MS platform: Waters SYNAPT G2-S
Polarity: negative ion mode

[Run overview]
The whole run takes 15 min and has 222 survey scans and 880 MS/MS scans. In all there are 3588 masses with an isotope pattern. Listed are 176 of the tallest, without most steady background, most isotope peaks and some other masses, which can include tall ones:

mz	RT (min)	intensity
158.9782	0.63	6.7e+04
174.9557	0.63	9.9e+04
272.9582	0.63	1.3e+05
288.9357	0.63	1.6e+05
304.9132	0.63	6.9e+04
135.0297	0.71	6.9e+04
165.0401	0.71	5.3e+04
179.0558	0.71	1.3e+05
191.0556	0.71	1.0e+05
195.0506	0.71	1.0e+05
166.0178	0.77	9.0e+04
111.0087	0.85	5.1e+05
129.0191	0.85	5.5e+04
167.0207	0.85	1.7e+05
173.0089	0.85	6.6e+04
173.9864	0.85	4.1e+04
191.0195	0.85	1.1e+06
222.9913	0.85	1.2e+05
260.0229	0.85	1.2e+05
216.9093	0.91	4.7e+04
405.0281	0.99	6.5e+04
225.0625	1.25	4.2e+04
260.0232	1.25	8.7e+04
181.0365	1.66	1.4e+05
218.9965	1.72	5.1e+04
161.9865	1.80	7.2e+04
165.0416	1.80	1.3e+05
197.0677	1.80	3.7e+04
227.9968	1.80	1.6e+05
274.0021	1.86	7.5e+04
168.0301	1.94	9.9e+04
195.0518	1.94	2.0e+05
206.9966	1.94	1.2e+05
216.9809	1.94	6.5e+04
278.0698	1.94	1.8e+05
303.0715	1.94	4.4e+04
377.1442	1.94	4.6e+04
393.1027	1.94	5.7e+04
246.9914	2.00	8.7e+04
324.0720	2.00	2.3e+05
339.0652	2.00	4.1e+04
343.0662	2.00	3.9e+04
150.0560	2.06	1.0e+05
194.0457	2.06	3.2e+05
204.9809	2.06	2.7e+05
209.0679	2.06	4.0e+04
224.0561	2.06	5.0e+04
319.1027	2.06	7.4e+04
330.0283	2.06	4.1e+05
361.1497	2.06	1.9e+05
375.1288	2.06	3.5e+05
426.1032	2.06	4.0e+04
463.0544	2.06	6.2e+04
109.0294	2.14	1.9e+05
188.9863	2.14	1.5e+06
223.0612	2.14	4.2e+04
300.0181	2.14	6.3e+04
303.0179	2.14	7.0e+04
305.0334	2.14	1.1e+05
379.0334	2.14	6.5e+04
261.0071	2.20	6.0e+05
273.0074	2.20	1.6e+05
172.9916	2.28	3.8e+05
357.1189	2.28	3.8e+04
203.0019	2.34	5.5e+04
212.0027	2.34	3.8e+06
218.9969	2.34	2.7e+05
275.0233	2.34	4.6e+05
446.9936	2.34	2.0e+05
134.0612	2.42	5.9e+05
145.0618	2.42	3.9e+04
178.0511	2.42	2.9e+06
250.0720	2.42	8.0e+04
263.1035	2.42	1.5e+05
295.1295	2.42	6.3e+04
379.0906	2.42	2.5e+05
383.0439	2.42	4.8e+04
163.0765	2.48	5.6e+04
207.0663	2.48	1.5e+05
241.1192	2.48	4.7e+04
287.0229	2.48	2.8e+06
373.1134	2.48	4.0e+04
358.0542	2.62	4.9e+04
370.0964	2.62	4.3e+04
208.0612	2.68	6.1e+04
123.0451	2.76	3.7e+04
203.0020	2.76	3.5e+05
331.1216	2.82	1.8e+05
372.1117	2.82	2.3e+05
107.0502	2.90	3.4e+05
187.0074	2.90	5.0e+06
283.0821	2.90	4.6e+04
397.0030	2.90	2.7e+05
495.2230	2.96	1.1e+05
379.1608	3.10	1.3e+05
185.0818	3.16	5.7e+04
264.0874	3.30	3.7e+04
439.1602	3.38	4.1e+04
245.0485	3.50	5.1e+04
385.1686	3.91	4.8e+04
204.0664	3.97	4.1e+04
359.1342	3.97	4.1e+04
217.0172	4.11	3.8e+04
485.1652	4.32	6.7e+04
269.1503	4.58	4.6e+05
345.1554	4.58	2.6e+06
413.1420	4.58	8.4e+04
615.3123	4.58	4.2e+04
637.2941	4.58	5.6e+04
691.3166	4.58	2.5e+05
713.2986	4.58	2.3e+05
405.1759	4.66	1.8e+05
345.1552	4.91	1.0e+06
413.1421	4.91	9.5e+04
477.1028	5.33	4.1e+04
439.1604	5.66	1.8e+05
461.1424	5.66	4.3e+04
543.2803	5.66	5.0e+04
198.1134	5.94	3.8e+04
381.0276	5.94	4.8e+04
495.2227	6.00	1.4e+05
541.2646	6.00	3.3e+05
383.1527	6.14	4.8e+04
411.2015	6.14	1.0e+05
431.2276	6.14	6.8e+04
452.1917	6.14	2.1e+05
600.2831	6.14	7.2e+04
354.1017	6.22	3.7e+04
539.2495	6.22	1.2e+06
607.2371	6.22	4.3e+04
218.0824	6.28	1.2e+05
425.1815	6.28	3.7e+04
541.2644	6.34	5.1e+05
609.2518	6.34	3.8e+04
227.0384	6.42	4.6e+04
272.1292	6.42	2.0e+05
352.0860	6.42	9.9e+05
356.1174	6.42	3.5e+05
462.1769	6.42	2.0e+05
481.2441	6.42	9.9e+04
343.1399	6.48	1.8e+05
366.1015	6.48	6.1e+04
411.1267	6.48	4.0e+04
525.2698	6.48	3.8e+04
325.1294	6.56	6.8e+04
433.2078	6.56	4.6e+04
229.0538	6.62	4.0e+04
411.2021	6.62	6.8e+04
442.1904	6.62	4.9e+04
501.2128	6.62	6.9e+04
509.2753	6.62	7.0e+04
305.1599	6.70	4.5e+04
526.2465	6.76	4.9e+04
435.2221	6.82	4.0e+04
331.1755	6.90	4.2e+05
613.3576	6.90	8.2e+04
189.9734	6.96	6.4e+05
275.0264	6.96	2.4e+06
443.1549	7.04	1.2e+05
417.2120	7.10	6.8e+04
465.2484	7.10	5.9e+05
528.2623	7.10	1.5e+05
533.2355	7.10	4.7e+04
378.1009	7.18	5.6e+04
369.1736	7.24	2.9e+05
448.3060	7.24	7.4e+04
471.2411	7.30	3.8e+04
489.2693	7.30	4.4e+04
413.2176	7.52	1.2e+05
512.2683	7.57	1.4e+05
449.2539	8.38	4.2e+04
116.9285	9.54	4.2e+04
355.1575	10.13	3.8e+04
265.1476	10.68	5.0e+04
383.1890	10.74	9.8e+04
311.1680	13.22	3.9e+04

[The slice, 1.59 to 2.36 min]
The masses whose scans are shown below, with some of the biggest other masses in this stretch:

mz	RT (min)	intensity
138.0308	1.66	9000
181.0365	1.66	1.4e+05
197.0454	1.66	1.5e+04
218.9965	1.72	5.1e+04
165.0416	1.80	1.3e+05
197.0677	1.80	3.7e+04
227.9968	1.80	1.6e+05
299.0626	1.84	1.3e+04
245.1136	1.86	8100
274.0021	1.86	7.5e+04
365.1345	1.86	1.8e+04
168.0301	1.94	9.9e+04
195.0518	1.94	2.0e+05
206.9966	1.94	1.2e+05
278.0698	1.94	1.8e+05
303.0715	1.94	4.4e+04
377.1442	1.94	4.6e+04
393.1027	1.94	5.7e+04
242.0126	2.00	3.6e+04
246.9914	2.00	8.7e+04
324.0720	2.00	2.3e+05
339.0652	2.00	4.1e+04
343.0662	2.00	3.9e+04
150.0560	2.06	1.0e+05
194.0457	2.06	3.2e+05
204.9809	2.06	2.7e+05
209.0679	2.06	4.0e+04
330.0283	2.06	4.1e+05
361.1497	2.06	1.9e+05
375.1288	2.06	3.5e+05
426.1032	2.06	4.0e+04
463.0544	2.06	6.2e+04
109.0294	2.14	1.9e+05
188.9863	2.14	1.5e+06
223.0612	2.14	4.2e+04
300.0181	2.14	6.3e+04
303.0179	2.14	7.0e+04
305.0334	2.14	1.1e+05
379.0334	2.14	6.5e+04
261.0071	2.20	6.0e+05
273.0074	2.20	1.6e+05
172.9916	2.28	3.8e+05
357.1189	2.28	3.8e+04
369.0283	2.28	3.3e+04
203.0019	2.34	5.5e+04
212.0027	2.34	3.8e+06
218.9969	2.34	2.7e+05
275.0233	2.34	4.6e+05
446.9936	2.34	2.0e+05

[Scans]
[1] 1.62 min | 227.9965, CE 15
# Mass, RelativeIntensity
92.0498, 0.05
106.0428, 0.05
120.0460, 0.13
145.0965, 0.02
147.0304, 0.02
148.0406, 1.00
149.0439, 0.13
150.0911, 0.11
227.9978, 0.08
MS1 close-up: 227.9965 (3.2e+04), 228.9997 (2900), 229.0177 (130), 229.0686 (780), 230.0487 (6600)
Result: C8H6NO5S-; most likely C8H7NO5S as [M-H]-. No structure assigned. Estimated probability 0.98.
Structure candidates for C8H7NO5S [M-H]-, most likely first:
- (2-oxo-1,3-dihydroindol-5-yl) hydrogen sulfate, O=C1Cc2cc(OS(=O)(=O)O)ccc2N1 (22%)
- (5-hydroxy-1H-indol-6-yl) hydrogen sulfate, O=S(=O)(O)Oc1cc2[nH]ccc2cc1O (7%)
- O=C1Cc2ccc(OS(=O)(=O)O)cc2N1 (in silico) (4%)
- none of these (67%)

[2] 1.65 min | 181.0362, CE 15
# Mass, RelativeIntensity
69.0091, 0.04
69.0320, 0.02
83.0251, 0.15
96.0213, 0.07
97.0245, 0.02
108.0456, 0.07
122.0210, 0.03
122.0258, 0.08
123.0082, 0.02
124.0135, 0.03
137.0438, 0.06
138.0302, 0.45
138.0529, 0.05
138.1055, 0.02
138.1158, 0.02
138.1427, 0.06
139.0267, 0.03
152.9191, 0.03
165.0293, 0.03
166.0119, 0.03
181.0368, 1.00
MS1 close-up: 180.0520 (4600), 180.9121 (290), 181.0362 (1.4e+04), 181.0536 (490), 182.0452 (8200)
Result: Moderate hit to 1-methyluric acid, Cn1c(O)nc2[nH]c(O)nc2c1=O; C6H6N4O3 as [M-H]-. The formula is firmer than the structure. Compound class: Imidazopyrimidines.

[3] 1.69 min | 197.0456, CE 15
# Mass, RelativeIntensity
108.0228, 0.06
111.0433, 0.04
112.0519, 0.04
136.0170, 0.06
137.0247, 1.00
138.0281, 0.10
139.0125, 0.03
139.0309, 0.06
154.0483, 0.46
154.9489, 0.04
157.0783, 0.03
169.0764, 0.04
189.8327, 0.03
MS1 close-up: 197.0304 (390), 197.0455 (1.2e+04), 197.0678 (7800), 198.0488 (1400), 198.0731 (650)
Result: Neutral losses: C2H4O2 to 137.0247. The ion is C9H9O5-. This scan alone may not settle the call. Estimated probability 0.97.

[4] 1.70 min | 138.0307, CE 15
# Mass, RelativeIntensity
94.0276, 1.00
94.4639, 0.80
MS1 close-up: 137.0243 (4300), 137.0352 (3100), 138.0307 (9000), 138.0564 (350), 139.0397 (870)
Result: Elutes with scan 2, which has this ion among its fragments, so it may be a piece broken off in the ion source. Without that clue: The ion is C5H4N3O2-. May be an in-source fragment. Much of the strong signal is not assigned to this ion.

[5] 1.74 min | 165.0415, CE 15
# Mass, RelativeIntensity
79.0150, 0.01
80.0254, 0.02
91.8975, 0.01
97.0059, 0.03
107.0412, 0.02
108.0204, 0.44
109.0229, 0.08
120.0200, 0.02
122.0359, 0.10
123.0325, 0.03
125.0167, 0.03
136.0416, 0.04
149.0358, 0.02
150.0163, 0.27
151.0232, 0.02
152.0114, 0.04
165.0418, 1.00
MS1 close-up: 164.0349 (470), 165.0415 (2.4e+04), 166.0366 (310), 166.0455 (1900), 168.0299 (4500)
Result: Neutral losses: HNCO to 122.0359. Tentatively 1-Methylxanthine, Cn1c(=O)[nH]c2nc[nH]c2c1=O (C6H6N4O2, [M-H]-). This scan alone may not settle the call. Estimated probability 0.52.
Structure candidates for C6H6N4O2 [M-H]-, most likely first:
- 1-Methylxanthine, Cn1c(=O)[nH]c2nc[nH]c2c1=O (52%)
- 3-imino-5-methylpyrrolo[3,4-c]pyrazole-4,6-diol, Cn1c(O)c2c(c1O)C(=N)N=N2 (25%)
- none of these (23%)

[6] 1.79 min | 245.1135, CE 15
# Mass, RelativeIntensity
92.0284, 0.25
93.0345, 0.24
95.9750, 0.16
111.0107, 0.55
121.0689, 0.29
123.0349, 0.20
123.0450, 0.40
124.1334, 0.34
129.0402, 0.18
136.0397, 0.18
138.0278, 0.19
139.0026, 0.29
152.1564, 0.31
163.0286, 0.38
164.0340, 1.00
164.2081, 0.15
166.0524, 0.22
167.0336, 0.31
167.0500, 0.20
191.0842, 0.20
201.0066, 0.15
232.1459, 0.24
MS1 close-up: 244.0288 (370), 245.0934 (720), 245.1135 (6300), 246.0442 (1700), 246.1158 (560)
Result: Best ion formula, uncertain: C10H17N2O5-. The call may need more than this one scan.

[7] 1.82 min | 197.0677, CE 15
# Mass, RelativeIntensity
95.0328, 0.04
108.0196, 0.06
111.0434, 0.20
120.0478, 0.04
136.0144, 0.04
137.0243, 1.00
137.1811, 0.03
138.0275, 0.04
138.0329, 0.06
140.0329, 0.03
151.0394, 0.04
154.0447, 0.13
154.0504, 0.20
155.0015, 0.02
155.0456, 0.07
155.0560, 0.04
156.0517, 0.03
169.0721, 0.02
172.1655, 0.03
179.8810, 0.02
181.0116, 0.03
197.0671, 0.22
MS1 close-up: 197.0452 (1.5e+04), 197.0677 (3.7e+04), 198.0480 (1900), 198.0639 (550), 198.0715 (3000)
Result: The ion is C7H9N4O3-. This scan alone may not settle the call.

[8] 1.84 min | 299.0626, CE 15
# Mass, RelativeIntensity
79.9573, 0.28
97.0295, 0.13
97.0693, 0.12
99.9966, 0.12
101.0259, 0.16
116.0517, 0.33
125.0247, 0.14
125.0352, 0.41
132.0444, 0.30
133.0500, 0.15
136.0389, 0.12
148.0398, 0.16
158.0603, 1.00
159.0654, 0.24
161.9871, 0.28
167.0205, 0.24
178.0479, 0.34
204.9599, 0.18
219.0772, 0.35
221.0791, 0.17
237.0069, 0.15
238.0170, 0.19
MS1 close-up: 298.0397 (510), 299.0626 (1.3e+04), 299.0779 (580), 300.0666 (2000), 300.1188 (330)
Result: Neutral losses: C5H8O4 to 167.0205. Best ion formula, uncertain: C10H11N4O7-. This scan alone may not settle the call.

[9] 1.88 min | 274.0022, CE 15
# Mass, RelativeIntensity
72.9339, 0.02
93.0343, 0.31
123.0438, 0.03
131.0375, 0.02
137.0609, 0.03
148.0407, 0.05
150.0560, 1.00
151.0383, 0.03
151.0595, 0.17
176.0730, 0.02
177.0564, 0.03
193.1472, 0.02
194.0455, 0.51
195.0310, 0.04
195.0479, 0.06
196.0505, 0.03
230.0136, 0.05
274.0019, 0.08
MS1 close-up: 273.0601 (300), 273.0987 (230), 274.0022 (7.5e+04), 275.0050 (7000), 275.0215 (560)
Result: This mass peaks at the same time as that of scan 1, and together they fit one molecule, C8H7NO5S, as [M-H]- there and [M+HCOO]- here. From this scan alone: Tentative: 4-Hydroxyhippuric acid sulfate (C9H9NO7S, [M-H]-), O=C(O)CNC(=O)c1cccc(OS(=O)(=O)O)c1, or a close isomer. Compound class: Organic acids and derivatives / Carboxylic acids and derivatives.

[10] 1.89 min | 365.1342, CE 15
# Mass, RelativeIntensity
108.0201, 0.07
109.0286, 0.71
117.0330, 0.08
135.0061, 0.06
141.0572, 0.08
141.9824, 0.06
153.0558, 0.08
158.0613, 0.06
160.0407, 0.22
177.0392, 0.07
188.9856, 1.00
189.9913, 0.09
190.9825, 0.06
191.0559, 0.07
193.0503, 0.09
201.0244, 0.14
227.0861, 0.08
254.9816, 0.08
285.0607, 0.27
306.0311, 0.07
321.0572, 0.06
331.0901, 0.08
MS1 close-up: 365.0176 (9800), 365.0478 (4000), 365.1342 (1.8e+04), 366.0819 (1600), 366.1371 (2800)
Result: The ion is C17H21N2O7-. This scan alone may not settle the call. Much of the strong signal is not assigned to this ion.

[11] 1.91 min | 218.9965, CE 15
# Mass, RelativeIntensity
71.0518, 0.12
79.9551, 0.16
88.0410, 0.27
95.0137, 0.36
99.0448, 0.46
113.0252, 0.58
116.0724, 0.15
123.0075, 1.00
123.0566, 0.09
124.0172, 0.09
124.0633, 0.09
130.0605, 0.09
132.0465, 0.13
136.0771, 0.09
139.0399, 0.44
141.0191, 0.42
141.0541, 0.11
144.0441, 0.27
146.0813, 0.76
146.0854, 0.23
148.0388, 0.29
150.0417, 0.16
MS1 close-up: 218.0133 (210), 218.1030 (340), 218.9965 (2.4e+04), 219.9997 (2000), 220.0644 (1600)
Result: Neutral losses: SO3 to 139.0399. Best ion formula, uncertain: C7H7O6S-. Estimated probability 0.80.
Structure candidates for C7H8O6S [M-H]-, most likely first:
- Methylpyrogallol sulfate 2, COc1cccc(OS(=O)(=O)O)c1O (12%)
- 2-methylpyrogallol sulfate, COc1c(O)cccc1OS(=O)(=O)O (5%)
- COC(=O)C1SC=C(O)C1(O)C(=O)O (3%)
- none of these (80%)

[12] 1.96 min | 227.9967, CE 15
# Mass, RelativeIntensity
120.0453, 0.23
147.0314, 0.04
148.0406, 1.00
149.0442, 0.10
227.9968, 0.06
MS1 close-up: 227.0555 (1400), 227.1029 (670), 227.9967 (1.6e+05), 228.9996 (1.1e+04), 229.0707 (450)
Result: C8H6NO5S-; most likely C8H7NO5S as [M-H]-. No structure assigned. Estimated probability 0.99.
Structure candidates for C8H7NO5S [M-H]-, most likely first:
- (2-oxo-1,3-dihydroindol-5-yl) hydrogen sulfate, O=C1Cc2cc(OS(=O)(=O)O)ccc2N1 (22%)
- (5-hydroxy-1H-indol-6-yl) hydrogen sulfate, O=S(=O)(O)Oc1cc2[nH]ccc2cc1O (7%)
- O=C1Cc2ccc(OS(=O)(=O)O)cc2N1 (in silico) (4%)
- none of these (67%)

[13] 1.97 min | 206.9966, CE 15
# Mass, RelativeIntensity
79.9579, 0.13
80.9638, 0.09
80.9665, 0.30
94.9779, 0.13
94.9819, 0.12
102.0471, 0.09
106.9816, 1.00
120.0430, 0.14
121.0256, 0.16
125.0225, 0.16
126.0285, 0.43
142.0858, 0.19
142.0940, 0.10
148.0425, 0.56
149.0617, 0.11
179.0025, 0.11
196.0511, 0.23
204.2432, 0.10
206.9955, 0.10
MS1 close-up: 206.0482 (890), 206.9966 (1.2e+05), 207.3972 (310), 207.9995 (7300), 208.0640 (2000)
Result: Neutral losses: CO to 179.0025. The ion is C6H7O6S-. This scan alone may not settle the call. Much of the strong signal is not assigned to this ion.

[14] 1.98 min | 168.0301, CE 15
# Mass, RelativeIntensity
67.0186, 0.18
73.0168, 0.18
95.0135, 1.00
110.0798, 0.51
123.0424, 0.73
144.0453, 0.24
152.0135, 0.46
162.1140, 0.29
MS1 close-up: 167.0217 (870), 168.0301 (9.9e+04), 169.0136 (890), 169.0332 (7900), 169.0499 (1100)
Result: C7H6NO4-; most likely C7H7NO4 as [M-H]-. No structure assigned. Much of the strong signal is not assigned to this ion.

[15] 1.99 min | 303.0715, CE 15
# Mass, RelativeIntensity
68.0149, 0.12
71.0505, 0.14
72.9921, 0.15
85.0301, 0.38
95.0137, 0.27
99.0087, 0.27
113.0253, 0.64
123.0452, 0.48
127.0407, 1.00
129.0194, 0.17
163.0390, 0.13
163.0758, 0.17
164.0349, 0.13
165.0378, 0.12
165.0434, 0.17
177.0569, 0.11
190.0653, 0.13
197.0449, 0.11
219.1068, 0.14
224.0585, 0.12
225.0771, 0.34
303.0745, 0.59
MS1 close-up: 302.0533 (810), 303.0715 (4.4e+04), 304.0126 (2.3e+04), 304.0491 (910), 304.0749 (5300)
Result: Neutral losses: C6H8O6 to 127.0407. Best ion formula, uncertain: C12H15O9-. Estimated probability 0.72.
Structure candidates for C12H16O9 [M-H]-, most likely first:
- Cc1oc(C)c(OC2OC(C(=O)O)C(O)C(O)C2O)c1O (15%)
- none of these (85%)

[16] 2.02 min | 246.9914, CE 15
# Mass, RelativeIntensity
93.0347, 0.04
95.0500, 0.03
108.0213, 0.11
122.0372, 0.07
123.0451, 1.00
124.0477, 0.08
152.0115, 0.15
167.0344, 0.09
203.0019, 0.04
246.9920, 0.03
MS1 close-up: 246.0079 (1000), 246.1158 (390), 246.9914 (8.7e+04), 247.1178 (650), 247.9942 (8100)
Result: C8H7O7S-; most likely C8H8O7S as [M-H]-. No structure assigned. Estimated probability 0.96. Class: Organic sulfuric acids and derivatives.
Structure candidates for C8H8O7S [M-H]-, most likely first:
- 2-[4-hydroxy-3-(sulfooxy)phenyl]acetic acid, O=C(O)Cc1ccc(O)c(OS(=O)(=O)O)c1 (12%)
- Sulfonyloxydihydroxyphenylacetic acid, O=C(O)Cc1ccc(OS(=O)(=O)O)c(O)c1 (9%)
- none of these (79%)

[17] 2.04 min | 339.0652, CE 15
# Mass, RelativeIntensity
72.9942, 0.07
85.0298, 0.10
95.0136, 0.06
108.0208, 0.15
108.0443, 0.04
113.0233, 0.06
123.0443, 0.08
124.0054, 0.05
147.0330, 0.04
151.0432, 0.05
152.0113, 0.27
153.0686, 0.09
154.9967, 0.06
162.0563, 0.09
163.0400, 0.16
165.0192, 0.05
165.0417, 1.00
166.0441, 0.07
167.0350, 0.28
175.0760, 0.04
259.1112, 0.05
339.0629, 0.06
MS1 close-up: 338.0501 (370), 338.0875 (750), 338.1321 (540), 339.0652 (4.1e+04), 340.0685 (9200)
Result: Ranked ion formulas (unconfirmed): C14H15N2O6S- 0.66. Top candidate: [M-H]- of C14H16N2O6S. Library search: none.

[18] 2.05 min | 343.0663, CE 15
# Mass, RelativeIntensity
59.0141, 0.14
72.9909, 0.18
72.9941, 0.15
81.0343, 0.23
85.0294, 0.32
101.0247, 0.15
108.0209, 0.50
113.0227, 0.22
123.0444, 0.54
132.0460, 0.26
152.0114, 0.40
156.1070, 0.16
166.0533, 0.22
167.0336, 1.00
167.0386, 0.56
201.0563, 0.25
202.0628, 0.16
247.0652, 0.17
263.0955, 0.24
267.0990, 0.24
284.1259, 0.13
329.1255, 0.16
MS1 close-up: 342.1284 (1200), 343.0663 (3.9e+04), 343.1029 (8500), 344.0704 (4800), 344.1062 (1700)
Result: Neutral losses: C6H8O6 to 167.0336. Best ion formula, uncertain: C14H15O10-.

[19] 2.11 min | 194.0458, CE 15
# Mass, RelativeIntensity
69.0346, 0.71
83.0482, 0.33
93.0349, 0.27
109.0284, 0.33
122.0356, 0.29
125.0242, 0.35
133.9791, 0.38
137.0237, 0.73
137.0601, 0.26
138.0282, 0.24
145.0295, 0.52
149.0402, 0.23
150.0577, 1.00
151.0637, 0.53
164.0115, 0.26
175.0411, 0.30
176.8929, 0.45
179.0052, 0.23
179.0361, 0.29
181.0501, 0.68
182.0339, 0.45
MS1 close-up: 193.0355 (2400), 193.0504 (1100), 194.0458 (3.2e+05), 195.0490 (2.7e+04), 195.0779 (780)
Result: C9H8NO4-; most likely C9H9NO4 as [M-H]-. No structure assigned.

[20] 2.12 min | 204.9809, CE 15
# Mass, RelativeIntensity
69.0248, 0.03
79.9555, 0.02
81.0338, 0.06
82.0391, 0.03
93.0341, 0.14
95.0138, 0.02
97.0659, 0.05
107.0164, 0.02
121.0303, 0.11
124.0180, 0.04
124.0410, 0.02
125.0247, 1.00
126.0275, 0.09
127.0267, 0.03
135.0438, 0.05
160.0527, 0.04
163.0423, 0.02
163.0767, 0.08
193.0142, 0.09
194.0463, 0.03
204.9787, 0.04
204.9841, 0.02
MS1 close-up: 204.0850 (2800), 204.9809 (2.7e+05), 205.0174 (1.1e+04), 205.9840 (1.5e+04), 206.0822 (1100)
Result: Neutral losses: SO3 to 125.0247. C6H5O6S-; most likely C6H6O6S as [M-H]-. No structure assigned. This scan alone may not settle the call. Estimated probability 0.83.

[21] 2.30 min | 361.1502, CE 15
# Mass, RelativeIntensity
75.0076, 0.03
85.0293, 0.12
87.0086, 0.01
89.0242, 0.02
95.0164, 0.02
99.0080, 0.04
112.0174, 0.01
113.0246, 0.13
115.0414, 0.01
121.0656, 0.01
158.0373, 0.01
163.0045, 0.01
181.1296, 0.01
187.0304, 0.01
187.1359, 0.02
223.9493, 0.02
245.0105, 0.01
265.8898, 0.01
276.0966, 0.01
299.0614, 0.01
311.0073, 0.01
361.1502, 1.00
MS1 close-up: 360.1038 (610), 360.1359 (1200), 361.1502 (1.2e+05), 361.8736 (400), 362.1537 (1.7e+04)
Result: Best ion formula, uncertain: C16H25O9-. Estimated probability 0.81.

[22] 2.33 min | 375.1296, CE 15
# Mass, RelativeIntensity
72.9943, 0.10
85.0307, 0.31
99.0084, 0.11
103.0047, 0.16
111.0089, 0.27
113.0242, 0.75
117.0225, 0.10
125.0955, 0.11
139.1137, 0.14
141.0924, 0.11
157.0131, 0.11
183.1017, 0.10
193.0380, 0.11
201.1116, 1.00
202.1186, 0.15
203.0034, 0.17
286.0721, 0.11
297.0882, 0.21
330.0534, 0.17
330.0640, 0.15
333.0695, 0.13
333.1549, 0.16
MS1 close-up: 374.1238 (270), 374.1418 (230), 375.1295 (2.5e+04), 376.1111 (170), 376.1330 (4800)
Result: Best ion formula, uncertain: C16H23O10-.

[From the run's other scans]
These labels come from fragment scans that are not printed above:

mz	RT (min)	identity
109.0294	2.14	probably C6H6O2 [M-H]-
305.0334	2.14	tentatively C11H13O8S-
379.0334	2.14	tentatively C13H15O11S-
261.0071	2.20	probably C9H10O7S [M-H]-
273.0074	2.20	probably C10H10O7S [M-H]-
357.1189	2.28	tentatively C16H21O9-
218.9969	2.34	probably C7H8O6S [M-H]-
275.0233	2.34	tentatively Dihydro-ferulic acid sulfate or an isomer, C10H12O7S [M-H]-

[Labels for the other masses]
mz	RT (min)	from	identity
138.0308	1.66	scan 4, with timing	C5H4N3O2-, probably an in-source fragment of the molecule that gives 181.0365 (tentatively 1-methyluric acid or an isomer)
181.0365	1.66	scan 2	tentatively 1-methyluric acid or an isomer, C6H6N4O3 [M-H]-
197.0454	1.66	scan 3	probably C9H9O5-
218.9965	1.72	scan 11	tentatively C7H7O6S-
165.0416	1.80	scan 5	tentatively 1-Methylxanthine, C6H6N4O2 [M-H]-
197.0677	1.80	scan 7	probably C7H9N4O3-
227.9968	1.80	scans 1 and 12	probably C8H7NO5S [M-H]-
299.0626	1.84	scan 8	tentatively C10H11N4O7-
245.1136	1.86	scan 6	tentatively C10H17N2O5-
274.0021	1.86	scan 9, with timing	tentatively 4-Hydroxyhippuric acid sulfate or an isomer, C9H9NO7S [M-H]-, though it may just be [M+HCOO]- of the molecule that gives 227.9968 (C8H7NO5S)
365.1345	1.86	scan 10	probably C17H21N2O7- (the spectrum may be mixed)
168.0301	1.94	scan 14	probably C7H7NO4 [M-H]- (the spectrum may be mixed)
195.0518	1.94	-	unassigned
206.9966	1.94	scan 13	probably C6H7O6S- (the spectrum may be mixed)
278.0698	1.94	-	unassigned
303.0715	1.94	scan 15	tentatively C12H15O9-
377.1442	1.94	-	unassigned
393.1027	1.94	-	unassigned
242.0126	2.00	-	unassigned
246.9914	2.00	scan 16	probably C8H8O7S [M-H]-
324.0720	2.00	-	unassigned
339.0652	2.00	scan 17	unassigned
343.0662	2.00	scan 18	tentatively C14H15O10-
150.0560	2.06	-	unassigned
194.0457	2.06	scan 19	probably C9H9NO4 [M-H]-
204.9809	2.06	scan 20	probably C6H6O6S [M-H]-
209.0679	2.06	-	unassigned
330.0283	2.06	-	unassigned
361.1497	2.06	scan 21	tentatively C16H25O9-
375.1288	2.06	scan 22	tentatively C16H23O10-
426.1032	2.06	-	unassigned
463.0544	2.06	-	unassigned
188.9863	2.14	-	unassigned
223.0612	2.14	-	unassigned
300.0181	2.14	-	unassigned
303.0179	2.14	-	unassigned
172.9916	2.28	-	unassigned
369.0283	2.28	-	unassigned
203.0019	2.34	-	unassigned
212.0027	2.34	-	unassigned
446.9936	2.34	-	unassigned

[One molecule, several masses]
- At 1.66 min, 2 masses probably come from one molecule, tentatively 1-methyluric acid or an isomer (C6H6N4O3): 181.0365 [M-H]- and 138.0308 fragment.